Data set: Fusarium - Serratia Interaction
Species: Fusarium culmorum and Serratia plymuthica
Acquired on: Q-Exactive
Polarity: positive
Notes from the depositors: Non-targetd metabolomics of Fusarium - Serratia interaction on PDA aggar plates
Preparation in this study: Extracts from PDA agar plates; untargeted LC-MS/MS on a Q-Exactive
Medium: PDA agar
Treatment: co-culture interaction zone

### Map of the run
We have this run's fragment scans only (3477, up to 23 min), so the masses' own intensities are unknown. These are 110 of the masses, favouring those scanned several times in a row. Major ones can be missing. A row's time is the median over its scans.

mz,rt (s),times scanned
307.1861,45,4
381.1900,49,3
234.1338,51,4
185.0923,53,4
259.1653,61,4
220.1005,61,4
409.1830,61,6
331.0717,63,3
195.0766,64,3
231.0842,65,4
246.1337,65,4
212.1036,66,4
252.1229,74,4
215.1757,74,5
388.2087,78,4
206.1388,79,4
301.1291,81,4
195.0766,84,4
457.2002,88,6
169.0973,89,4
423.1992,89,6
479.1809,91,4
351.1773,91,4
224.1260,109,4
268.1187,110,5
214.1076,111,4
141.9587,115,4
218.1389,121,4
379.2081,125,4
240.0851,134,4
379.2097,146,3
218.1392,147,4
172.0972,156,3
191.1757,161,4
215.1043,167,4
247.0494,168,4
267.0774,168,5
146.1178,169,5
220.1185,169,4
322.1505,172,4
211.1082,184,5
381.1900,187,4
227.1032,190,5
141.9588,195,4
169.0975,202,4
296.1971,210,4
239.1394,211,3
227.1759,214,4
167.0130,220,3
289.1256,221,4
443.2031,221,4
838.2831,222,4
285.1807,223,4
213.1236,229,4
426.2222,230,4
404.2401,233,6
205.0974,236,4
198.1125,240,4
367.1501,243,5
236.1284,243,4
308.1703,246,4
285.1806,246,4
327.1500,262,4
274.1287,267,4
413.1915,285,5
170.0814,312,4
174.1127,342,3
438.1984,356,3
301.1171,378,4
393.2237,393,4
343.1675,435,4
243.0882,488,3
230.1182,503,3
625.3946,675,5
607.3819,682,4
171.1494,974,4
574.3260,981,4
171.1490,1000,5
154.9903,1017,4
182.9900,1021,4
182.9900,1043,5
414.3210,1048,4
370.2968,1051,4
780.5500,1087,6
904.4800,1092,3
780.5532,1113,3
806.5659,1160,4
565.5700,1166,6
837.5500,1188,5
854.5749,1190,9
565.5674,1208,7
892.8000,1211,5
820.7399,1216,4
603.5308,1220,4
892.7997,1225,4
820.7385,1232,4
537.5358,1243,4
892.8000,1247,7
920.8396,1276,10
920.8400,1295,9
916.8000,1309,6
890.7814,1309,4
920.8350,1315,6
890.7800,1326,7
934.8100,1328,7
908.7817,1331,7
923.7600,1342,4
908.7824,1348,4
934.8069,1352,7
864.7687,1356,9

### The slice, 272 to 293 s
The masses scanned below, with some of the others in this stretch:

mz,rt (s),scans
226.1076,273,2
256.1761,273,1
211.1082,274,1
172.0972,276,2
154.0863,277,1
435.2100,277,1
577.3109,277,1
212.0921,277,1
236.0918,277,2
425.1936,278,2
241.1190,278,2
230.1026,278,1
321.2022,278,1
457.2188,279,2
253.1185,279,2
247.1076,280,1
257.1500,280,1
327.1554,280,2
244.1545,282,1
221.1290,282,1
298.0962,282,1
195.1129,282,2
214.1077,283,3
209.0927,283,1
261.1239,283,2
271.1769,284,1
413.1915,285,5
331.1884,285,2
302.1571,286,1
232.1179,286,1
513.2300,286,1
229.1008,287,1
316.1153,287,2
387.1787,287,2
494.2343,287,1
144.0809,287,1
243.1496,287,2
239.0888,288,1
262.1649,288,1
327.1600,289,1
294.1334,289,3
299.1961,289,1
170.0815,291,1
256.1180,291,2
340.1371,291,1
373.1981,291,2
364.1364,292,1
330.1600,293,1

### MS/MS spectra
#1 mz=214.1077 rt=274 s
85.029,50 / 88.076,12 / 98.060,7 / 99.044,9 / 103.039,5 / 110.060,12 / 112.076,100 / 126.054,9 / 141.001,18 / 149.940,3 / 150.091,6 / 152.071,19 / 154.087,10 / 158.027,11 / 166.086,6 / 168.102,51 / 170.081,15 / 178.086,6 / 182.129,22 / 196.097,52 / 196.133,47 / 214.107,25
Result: The ion is C10H16NO4+.
Peak assignments: 85.029 C4H5O2+; 88.076 C4H10NO+; 98.060 C5H8NO+; 99.044 C5H7O2+; 103.039 C4H7O3+; 110.060 C6H8NO+; 112.076 C6H10NO+; 126.054 C6H8NO2+; 150.091 C9H12NO+; 152.071 C8H10NO2+; 154.087 C8H12NO2+; 166.086 C9H12NO2+; 168.102 C9H14NO2+; 170.081 C8H12NO3+; 178.086 C10H12NO2+; 196.097 C10H14NO3+; 214.107 C10H16NO4+ (precursor)

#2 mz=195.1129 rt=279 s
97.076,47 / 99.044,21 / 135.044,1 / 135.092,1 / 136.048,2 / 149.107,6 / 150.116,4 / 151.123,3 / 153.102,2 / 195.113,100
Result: The ion is C10H15N2O2+.
Peak assignments: 97.076 C5H9N2+; 99.044 C5H7O2+; 149.107 C9H13N2+; 151.123 C9H15N2+; 153.102 C8H13N2O+; 195.113 C10H15N2O2+ (precursor)

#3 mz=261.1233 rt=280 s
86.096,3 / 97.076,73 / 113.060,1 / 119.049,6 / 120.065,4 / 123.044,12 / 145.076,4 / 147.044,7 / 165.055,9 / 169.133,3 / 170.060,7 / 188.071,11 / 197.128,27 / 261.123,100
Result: Ion formula probably C14H17N2O3+.
Peak assignments: 97.076 C5H9N2+; 119.049 C8H7O+; 120.065 C4H10NO3+; 123.044 C7H7O2+; 145.076 C9H9N2+; 147.044 C9H7O2+; 165.055 C9H9O3+; 170.060 C11H8NO+; 188.071 C11H10NO2+; 261.123 C14H17N2O3+ (precursor)

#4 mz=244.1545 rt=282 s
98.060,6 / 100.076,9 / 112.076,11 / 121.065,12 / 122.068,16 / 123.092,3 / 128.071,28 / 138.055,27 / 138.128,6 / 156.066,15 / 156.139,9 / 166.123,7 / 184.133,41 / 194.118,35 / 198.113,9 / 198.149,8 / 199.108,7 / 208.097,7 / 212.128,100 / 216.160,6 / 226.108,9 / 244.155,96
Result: The ion is C12H22NO4+.
Peak assignments: 98.060 C5H8NO+; 100.076 C5H10NO+; 112.076 C6H10NO+; 121.065 C8H9O+; 128.071 C6H10NO2+; 138.128 C9H16N+; 156.066 C7H10NO3+; 156.139 C9H18NO+; 166.123 C10H16NO+; 184.133 C10H18NO2+; 194.118 C11H16NO2+; 198.113 C10H16NO3+; 198.149 C11H20NO2+; 212.128 C11H18NO3+; 216.160 C11H22NO3+; 244.155 C12H22NO4+ (precursor)

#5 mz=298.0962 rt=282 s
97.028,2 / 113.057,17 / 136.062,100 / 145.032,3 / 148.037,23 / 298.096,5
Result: The ion is C11H16N5O3S+.
Peak assignments: 136.062 C5H6N5+; 298.096 C11H16N5O3S+ (precursor)

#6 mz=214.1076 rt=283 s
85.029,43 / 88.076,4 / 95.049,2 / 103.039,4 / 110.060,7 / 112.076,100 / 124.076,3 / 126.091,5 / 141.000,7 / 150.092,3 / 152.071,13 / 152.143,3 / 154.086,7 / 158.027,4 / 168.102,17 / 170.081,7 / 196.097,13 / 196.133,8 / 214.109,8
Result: The ion is C10H16NO4+.
Peak assignments: 85.029 C4H5O2+; 110.060 C6H8NO+; 112.076 C6H10NO+; 126.091 C7H12NO+; 152.071 C8H10NO2+; 154.086 C8H12NO2+; 168.102 C9H14NO2+; 170.081 C8H12NO3+; 196.097 C10H14NO3+; 214.109 C10H16NO4+ (precursor)

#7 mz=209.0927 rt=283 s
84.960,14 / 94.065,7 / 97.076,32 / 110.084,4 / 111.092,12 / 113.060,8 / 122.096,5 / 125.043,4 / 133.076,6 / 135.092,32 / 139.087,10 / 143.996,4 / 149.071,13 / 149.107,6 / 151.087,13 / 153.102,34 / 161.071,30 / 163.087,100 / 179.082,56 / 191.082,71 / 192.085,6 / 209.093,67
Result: The ion is C10H13N2O3+.
Peak assignments: 94.065 C6H8N+; 97.076 C5H9N2+; 111.092 C6H11N2+; 113.060 C6H9O2+; 122.096 C8H12N+; 133.076 C8H9N2+; 135.092 C8H11N2+; 139.087 C7H11N2O+; 149.071 C8H9N2O+; 151.087 C8H11N2O+; 153.102 C8H13N2O+; 161.071 C9H9N2O+; 163.087 C9H11N2O+; 179.082 C9H11N2O2+; 191.082 C10H11N2O2+; 209.093 C10H13N2O3+ (precursor)

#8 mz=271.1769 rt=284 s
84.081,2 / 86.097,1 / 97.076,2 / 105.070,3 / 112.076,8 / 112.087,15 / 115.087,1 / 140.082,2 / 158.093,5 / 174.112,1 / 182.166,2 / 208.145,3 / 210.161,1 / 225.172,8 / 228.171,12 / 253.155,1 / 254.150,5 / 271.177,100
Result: Ion C12H23N4O3+, likely [M+H]+ of C12H22N4O3; structure open.
Peak assignments: 84.081 C5H10N+; 86.097 C5H12N+; 97.076 C5H9N2+; 105.070 C8H9+; 112.076 C6H10NO+; 112.087 C5H10N3+; 115.087 C5H11N2O+; 140.082 C6H10N3O+; 158.093 C6H12N3O2+; 174.112 C8H16NO3+; 182.166 C10H20N3+; 208.145 C11H18N3O+; 210.161 C11H20N3O+; 225.172 C11H21N4O+; 228.171 C11H22N3O2+; 254.150 C12H20N3O3+; 271.177 C12H23N4O3+ (precursor)

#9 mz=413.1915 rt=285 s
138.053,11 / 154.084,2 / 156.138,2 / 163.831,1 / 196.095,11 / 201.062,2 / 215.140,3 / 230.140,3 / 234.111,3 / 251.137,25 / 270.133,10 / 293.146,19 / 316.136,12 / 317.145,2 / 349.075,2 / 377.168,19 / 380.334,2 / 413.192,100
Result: Ion formula probably C17H30N2NaO8+.
Peak assignments: 138.053 C5H9NNaO2+; 154.084 C6H13NNaO2+; 156.138 C9H18NO+; 196.095 C8H15NNaO3+; 230.140 C11H20NO4+; 234.111 C11H17NNaO3+; 251.137 C11H20N2NaO3+; 316.136 C12H23NNaO7+; 413.192 C17H30N2NaO8+ (precursor)

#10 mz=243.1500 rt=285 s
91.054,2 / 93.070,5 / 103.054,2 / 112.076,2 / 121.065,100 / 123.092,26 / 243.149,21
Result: Ion C15H19N2O+, likely [M+H]+ of C15H18N2O; structure open.
Peak assignments: 93.070 C7H9+; 121.065 C8H9O+; 123.092 C7H11N2+; 243.149 C15H19N2O+ (precursor)

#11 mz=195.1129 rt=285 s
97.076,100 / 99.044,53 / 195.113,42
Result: Ion C10H15N2O2+, likely [M+H]+ of C10H14N2O2; structure open.
Peak assignments: 97.076 C5H9N2+; 99.044 C5H7O2+; 195.113 C10H15N2O2+ (precursor)

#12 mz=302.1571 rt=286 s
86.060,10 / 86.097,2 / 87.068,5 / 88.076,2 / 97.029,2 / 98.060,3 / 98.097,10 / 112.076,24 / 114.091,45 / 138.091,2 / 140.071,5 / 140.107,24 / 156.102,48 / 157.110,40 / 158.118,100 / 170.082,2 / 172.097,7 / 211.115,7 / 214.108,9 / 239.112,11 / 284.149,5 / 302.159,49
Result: Low-mass fragments fit 158.118 C8H16NO2+, 98.097 C6H12N+, 86.060 C4H8NO+. Formula candidates: C12H25NNaO6+ 0.12.

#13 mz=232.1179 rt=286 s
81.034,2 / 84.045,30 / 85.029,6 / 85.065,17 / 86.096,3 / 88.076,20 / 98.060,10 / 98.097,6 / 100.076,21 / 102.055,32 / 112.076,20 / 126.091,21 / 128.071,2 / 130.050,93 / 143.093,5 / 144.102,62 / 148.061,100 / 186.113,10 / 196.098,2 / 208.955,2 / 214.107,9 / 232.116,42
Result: The ion is C10H18NO5+. This ion alone may not settle the call.
Peak assignments: 84.045 C4H6NO+; 85.029 C4H5O2+; 85.065 C5H9O+; 88.076 C4H10NO+; 98.060 C5H8NO+; 98.097 C6H12N+; 100.076 C5H10NO+; 102.055 C4H8NO2+; 112.076 C6H10NO+; 126.091 C7H12NO+; 130.050 C5H8NO3+; 144.102 C7H14NO2+; 148.061 C5H10NO4+; 186.113 C9H16NO3+; 214.107 C10H16NO4+; 232.116 C10H18NO5+ (precursor)

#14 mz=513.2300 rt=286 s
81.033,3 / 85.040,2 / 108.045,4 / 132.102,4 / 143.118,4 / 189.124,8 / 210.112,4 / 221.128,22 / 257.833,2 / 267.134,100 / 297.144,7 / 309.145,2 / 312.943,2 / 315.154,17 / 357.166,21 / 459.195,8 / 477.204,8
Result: No confident match or formula.

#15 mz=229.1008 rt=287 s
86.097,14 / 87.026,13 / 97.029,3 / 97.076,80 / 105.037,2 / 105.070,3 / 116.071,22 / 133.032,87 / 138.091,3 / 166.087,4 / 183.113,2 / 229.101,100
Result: Formula only (level 4): ion C10H17N2O2S+; adduct uncertain.
Peak assignments: 86.097 C5H12N+; 87.026 C4H7S+; 97.076 C5H9N2+; 116.071 C5H10NO2+; 133.032 C5H9O2S+; 166.087 C9H12NO2+; 229.101 C10H17N2O2S+ (precursor)

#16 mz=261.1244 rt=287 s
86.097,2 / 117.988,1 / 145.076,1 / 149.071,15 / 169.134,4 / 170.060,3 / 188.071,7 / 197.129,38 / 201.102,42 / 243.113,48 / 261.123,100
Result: Ion C14H17N2O3+, likely [M+H]+ of C14H16N2O3; structure open.
Peak assignments: 149.071 C8H9N2O+; 170.060 C11H8NO+; 188.071 C11H10NO2+; 201.102 C12H13N2O+; 243.113 C14H15N2O2+; 261.123 C14H17N2O3+ (precursor)

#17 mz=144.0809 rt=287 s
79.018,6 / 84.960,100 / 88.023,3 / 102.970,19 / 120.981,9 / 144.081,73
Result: Ion formula probably C10H10N+. Much of the strong signal is not assigned to this ion.

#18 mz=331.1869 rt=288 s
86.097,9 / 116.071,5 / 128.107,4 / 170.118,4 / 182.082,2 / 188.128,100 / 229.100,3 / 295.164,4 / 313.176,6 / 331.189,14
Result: Ion C15H27N2O6+, likely [M+H]+ of C15H26N2O6; structure open. Likely class: Carboxylic acids and derivatives.
Peak assignments: 86.097 C5H12N+; 116.071 C5H10NO2+; 128.107 C7H14NO+; 188.128 C9H18NO3+; 313.176 C15H25N2O5+; 331.189 C15H27N2O6+ (precursor)

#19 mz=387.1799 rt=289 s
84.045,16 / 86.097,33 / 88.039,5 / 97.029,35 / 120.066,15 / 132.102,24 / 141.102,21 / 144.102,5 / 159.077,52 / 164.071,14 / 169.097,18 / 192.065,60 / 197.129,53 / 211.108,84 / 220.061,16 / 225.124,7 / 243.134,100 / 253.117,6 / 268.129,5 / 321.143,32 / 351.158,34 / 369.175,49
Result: Losses from the precursor: 2 H2O to 351.158. Low-mass fragments fit 159.077 C6H11N2O3+, 120.066 C4H10NO3+, 97.029 C5H5O2+, 86.097 C5H12N+, 84.045 C4H6NO+.

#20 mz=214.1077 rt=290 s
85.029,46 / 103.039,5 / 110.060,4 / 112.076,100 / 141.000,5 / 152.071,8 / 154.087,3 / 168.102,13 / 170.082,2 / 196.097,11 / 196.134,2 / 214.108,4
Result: The ion is C10H16NO4+.
Peak assignments: 85.029 C4H5O2+; 103.039 C4H7O3+; 110.060 C6H8NO+; 112.076 C6H10NO+; 152.071 C8H10NO2+; 168.102 C9H14NO2+; 196.097 C10H14NO3+; 214.108 C10H16NO4+ (precursor)

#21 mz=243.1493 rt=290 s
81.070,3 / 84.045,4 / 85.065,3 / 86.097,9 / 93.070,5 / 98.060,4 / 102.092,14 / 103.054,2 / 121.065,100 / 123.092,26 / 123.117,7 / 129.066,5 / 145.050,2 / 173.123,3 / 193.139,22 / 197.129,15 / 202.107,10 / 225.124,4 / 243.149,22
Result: The ion is C15H19N2O+.
Peak assignments: 86.097 C5H12N+; 93.070 C7H9+; 98.060 C5H8NO+; 102.092 C5H12NO+; 121.065 C8H9O+; 123.092 C7H11N2+; 123.117 C9H15+; 243.149 C15H19N2O+ (precursor)

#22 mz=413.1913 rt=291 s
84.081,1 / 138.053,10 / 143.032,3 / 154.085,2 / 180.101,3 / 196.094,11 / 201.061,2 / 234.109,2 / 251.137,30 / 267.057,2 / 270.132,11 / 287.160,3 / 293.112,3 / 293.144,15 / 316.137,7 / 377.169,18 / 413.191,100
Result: Ion formula probably C17H30N2NaO8+.
Peak assignments: 84.081 C5H10N+; 138.053 C5H9NNaO2+; 143.032 C4H8NaO4+; 154.085 C6H13NNaO2+; 196.094 C8H15NNaO3+; 201.061 C5H13O8+; 234.109 C11H17NNaO3+; 251.137 C11H20N2NaO3+; 270.132 C11H21NNaO5+; 287.160 C13H23N2O5+; 316.137 C12H23NNaO7+; 413.191 C17H30N2NaO8+ (precursor)

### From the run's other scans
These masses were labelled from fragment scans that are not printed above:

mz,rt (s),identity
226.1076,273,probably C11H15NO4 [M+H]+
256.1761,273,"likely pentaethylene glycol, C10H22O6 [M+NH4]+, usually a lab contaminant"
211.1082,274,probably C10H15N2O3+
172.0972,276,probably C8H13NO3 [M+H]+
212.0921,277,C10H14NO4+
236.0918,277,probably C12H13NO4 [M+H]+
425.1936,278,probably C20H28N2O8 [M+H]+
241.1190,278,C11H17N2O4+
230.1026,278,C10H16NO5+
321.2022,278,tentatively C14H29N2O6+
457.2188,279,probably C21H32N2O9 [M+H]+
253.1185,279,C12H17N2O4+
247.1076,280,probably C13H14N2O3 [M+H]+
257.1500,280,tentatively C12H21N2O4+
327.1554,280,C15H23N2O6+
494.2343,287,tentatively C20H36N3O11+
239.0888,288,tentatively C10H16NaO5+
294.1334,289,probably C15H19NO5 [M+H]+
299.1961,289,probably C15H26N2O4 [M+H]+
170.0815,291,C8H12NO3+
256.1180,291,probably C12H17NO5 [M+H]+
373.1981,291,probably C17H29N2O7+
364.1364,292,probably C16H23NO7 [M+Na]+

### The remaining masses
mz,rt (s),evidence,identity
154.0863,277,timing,probably [M+H-H2O]+ of the molecule that gives 172.0972 (C8H13NO3)
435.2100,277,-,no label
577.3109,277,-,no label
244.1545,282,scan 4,C12H22NO4+
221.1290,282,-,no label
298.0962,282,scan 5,C11H16N5O3S+
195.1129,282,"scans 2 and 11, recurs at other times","probably C10H14N2O2 [M+H]+ (perhaps background, or a peak's tail)"
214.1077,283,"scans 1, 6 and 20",C10H16NO4+
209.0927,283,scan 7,C10H13N2O3+
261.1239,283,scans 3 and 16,probably C14H16N2O3 [M+H]+
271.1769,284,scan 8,probably C12H22N4O3 [M+H]+
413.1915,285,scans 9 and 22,tentatively C17H30N2NaO8+
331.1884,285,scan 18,probably C15H26N2O6 [M+H]+
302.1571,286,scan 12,no label
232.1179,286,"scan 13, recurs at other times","probably C10H18NO5+ (perhaps background, or a peak's tail)"
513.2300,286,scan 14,no label
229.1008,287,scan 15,C10H17N2O2S+
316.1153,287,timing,probably [M+Na]+ of the molecule that gives 294.1334 (C15H19NO5)
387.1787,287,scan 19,no label
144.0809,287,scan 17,tentatively C10H10N+ (the spectrum may be mixed)
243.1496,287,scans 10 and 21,probably C15H18N2O [M+H]+
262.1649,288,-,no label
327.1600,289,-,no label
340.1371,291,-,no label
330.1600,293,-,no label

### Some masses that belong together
- At 276 s, 2 masses probably come from one molecule, C8H13NO3: 172.0972 [M+H]+ and 154.0863 [M+H-H2O]+.
- At 289 s, 2 masses probably come from one molecule, C15H19NO5: 294.1334 [M+H]+ and 316.1153 [M+Na]+.